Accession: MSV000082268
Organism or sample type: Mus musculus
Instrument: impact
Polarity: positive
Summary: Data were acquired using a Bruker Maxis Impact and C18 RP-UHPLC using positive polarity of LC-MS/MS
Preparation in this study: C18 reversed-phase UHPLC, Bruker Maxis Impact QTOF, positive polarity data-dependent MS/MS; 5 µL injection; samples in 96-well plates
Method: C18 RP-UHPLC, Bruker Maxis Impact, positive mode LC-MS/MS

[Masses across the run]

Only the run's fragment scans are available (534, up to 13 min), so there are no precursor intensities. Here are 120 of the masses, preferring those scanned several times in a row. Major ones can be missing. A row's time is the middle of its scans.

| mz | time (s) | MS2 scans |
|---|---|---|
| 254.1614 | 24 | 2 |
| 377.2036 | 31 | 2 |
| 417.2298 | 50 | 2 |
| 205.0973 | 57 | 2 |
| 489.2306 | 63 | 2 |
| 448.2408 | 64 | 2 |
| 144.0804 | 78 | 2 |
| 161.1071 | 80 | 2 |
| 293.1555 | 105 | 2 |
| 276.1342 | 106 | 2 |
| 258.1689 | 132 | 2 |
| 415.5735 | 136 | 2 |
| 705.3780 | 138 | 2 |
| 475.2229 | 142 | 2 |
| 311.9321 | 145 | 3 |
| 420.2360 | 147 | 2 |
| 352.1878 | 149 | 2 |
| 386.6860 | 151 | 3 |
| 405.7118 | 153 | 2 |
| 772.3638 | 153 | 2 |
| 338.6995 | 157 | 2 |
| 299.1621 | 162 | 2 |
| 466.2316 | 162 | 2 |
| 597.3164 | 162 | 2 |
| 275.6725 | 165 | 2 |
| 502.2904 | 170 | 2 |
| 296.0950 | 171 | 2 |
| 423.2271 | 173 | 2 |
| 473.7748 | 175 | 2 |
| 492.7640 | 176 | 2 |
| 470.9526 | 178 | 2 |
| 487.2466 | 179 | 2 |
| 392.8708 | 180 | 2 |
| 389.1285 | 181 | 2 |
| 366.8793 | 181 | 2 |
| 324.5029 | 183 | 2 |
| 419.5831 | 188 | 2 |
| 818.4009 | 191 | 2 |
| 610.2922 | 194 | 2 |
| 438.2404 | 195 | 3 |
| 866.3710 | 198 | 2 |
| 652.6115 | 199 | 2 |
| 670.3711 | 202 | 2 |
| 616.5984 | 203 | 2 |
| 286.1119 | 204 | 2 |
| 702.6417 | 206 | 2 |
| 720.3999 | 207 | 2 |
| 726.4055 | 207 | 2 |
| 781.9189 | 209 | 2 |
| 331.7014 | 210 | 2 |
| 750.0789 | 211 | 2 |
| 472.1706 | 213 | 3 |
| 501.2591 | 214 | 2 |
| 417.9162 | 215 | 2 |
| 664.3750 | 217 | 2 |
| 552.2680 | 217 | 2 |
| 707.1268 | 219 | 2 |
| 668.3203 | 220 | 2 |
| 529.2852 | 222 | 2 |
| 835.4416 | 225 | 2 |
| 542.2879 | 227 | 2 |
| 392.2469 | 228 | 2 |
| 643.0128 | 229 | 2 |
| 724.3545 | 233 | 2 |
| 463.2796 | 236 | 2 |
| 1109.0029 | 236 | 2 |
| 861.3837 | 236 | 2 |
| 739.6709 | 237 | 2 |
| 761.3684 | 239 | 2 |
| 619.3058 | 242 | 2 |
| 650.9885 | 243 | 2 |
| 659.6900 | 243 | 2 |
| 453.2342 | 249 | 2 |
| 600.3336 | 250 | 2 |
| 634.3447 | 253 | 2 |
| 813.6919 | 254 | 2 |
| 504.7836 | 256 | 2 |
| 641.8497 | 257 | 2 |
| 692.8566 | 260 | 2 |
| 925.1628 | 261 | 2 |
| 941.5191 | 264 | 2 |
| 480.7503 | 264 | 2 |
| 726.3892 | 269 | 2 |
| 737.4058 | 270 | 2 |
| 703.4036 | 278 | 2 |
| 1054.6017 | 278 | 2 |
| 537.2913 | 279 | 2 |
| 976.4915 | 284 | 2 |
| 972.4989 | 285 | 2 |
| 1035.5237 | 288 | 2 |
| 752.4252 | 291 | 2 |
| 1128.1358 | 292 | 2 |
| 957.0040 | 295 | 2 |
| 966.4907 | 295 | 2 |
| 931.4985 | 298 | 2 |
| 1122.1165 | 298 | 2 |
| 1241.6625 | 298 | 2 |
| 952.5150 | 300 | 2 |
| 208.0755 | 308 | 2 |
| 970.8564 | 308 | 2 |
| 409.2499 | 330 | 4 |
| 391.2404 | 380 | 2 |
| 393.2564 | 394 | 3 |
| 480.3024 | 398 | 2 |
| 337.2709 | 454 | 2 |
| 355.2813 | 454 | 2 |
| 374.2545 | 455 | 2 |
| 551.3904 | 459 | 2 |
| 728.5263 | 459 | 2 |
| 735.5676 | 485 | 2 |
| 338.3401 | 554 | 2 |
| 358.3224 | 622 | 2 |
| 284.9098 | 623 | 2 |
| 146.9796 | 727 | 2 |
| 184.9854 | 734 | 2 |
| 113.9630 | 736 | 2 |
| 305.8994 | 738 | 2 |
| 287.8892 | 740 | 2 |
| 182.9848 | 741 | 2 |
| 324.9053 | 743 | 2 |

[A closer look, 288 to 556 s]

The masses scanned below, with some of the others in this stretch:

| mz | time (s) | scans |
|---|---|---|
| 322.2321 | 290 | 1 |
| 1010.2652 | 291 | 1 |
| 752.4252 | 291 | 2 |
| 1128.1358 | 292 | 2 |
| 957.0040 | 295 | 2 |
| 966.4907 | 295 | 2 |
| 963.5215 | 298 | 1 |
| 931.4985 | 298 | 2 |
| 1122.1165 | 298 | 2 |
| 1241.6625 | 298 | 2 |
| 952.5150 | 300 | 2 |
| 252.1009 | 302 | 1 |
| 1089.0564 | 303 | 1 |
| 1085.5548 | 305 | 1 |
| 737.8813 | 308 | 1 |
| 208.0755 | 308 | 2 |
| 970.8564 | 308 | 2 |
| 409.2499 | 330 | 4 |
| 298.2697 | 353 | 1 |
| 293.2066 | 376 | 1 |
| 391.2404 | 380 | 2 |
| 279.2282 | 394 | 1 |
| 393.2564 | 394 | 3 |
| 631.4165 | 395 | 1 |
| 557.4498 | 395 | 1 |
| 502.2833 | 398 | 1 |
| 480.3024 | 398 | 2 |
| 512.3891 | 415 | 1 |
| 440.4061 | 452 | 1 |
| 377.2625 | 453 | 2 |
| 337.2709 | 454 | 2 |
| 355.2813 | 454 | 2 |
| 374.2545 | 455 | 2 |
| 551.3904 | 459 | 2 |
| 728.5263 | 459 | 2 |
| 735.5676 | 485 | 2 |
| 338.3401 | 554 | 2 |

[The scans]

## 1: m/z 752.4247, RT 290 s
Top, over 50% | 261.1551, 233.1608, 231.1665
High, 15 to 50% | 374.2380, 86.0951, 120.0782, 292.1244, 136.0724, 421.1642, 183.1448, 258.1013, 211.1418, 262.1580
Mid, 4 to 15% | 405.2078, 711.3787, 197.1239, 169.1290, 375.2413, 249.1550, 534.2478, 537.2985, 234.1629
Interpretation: By mass alone: 86.0951 C5H12N+.

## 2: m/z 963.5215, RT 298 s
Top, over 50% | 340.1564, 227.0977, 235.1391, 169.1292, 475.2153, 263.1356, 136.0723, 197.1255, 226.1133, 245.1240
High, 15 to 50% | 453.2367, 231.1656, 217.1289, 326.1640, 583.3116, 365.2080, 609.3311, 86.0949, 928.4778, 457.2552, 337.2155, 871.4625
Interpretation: Precursor loses H2O + NH3 to 928.4778. By mass alone: 86.0949 C5H12N+.

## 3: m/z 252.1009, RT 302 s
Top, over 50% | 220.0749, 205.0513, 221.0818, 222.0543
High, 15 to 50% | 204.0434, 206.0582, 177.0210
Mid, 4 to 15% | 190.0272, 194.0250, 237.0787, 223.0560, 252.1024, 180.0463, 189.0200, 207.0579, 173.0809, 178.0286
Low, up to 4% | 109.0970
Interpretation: Reads as metal adduct ion.

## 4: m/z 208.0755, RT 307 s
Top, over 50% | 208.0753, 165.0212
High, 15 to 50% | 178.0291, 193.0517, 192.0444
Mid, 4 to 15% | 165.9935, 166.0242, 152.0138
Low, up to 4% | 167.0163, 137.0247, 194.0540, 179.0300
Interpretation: Ion C14H10NO+; neutral C14H9NO, RDBE 11; structure open.

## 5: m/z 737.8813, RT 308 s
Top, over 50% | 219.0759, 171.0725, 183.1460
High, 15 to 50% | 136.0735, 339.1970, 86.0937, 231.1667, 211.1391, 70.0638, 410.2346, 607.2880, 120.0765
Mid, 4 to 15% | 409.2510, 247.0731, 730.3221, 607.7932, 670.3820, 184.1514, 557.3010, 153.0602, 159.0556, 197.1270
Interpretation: By mass alone: 70.0638 C4H8N+.

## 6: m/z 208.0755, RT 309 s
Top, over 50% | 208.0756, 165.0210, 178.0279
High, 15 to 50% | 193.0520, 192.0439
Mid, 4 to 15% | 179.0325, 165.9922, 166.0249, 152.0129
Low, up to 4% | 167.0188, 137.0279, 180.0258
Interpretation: Formula only (level 4): C14H9NO, [M+H]+.

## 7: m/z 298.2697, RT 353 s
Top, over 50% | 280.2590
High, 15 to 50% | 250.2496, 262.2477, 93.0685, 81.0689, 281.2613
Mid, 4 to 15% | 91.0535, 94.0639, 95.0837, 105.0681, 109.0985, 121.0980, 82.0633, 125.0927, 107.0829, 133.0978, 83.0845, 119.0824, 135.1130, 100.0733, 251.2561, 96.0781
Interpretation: Precursor loses H2O to 280.2590, 2 H2O to 262.2477. By mass alone: 83.0845 C6H11+.

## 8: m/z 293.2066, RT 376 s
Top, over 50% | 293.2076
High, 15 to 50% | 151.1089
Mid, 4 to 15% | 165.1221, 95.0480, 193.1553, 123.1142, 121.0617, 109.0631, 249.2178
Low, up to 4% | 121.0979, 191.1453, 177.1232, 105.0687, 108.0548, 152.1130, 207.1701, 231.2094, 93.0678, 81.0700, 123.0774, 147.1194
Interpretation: By mass alone: 165.1221 C6H17N2O3+, 81.0700 C6H9+.

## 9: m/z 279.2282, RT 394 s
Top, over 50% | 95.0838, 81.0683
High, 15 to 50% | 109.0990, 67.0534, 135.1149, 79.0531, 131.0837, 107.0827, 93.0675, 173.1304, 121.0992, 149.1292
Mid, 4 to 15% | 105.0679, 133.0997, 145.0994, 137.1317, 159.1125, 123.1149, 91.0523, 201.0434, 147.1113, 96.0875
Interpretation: By mass alone: 147.1113 C6H15N2O2+.

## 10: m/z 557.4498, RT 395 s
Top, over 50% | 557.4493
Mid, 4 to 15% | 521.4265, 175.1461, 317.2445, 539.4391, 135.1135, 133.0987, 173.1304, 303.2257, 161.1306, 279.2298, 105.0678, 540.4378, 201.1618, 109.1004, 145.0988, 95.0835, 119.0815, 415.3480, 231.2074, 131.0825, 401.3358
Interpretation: Precursor loses H2O to 539.4391, 2 H2O to 521.4265.

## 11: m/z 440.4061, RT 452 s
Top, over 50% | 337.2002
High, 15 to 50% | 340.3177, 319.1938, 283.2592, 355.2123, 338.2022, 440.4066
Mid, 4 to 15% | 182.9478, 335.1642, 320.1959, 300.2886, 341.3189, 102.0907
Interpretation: Tentative composition C27H54NO3+. This scan alone may not settle the call. Some main peaks are unassigned, so the spectrum may be mixed.

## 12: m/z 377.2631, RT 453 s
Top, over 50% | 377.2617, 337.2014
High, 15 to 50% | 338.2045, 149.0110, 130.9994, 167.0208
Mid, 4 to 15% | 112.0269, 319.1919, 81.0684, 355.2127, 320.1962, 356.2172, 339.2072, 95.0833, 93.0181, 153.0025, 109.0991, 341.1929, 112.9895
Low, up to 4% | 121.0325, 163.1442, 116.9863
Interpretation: The ion is C21H38NaO4+. This ion alone may not settle the call. Some main peaks are unassigned, so the spectrum may be mixed.

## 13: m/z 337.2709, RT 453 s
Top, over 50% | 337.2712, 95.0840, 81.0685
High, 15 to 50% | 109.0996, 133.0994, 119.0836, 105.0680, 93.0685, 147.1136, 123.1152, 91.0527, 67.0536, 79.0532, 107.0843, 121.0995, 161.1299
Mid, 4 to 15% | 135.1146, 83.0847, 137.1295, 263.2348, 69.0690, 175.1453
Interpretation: Tentatively the lipid MG 18:2 (C21H38O4, [M+H-H2O]+).
Peak formulas, by exact mass: 337.2712 = precursor; 263.2348 = C18H31O+ loss of C3H6O2; 133.0994 = C10H13+; 123.1152 = C9H15+; 121.0995 = C9H13+; 109.0996 = C8H13+; 107.0843 = C8H11+; 95.0840 = C7H11+; 93.0685 = C7H9+; 91.0527 = C7H7+; 83.0847 = C6H11+; 81.0685 = C6H9+; 79.0532 = C6H7+; 69.0690 = C5H9+; 67.0536 = C5H7+

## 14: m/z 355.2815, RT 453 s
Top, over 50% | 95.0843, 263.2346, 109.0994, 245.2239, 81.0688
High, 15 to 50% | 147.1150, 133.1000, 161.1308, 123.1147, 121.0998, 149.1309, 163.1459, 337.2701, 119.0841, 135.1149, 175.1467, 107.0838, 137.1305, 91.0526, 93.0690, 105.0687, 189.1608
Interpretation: Comes out with scan 13, and together they fit one molecule, C21H38O4, as [M+H-H2O]+ there and [M+H]+ here. The ion is then C21H39O4+.
Peak formulas, by exact mass: 337.2701 = C21H37O3+ loss of H2O; 263.2346 = C18H31O+ loss of C3H8O3; 245.2239 = C18H29+; 175.1467 = C13H19+; 161.1308 = C12H17+; 149.1309 = C11H17+; 147.1150 = C11H15+; 133.1000 = C10H13+; 121.0998 = C9H13+; 119.0841 = C9H11+; 109.0994 = C8H13+; 107.0838 = C8H11+; 105.0687 = C8H9+; 95.0843 = C7H11+; 93.0690 = C7H9+; 91.0526 = C7H7+; 81.0688 = C6H9+

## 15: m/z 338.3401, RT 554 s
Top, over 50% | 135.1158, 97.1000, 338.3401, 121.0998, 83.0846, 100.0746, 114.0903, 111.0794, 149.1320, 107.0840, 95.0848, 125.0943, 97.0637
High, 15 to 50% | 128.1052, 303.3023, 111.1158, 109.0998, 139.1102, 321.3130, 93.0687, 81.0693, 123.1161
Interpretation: Tentative composition C22H44NO+.
Peak formulas, by exact mass: 338.3401 = precursor; 321.3130 = C22H41O+ loss of NH3; 303.3023 = C22H39+ loss of H2O + NH3; 149.1320 = C11H17+; 139.1102 = C9H15O+; 135.1158 = C10H15+; 128.1052 = C7H14NO+; 125.0943 = C8H13O+; 123.1161 = C9H15+; 121.0998 = C9H13+; 114.0903 = C6H12NO+; 111.1158 = C8H15+; 111.0794 = C7H11O+; 109.0998 = C8H13+; 107.0840 = C8H11+; 100.0746 = C5H10NO+; 97.1000 = C7H13+; 97.0637 = C6H9O+; 95.0848 = C7H11+; 93.0687 = C7H9+; 83.0846 = C6H11+; 81.0693 = C6H9+

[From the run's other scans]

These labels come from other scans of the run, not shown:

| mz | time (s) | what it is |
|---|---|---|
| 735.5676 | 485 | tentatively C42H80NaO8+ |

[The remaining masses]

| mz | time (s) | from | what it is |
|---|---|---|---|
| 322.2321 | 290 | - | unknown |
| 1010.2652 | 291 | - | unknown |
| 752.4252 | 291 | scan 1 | unknown |
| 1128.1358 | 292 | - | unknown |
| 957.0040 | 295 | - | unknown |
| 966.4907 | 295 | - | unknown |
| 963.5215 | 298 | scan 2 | unknown |
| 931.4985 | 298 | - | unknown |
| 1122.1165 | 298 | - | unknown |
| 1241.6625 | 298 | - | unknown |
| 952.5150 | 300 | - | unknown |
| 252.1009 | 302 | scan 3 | probably a metal adduct ion |
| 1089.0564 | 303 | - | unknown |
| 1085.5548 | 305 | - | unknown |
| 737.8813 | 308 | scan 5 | unknown |
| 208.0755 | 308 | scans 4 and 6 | probably C14H9NO [M+H]+ |
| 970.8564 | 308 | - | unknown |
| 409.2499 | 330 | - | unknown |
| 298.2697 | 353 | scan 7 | unknown |
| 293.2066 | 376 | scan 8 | unknown |
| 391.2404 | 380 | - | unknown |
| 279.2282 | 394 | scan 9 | unknown |
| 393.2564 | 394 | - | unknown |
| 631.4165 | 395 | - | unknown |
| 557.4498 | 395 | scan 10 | unknown |
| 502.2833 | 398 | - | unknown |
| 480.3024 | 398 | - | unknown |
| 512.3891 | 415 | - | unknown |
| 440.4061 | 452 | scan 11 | tentatively C27H54NO3+ (the spectrum may be mixed) |
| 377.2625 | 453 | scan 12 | probably C21H38NaO4+ (the spectrum may be mixed) |
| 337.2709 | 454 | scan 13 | tentatively MG 18:2, C21H38O4 [M+H-H2O]+ |
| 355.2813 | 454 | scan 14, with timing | probably [M+H]+ of the molecule that gives 337.2709 (tentatively MG 18:2) |
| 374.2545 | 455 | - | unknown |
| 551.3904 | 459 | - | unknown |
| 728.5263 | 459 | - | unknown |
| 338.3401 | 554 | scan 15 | tentatively C22H44NO+ |

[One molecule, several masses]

- At 454 s, 2 masses probably come from one molecule, tentatively MG 18:2 (C21H38O4): 337.2709 [M+H-H2O]+ and 355.2813 [M+H]+.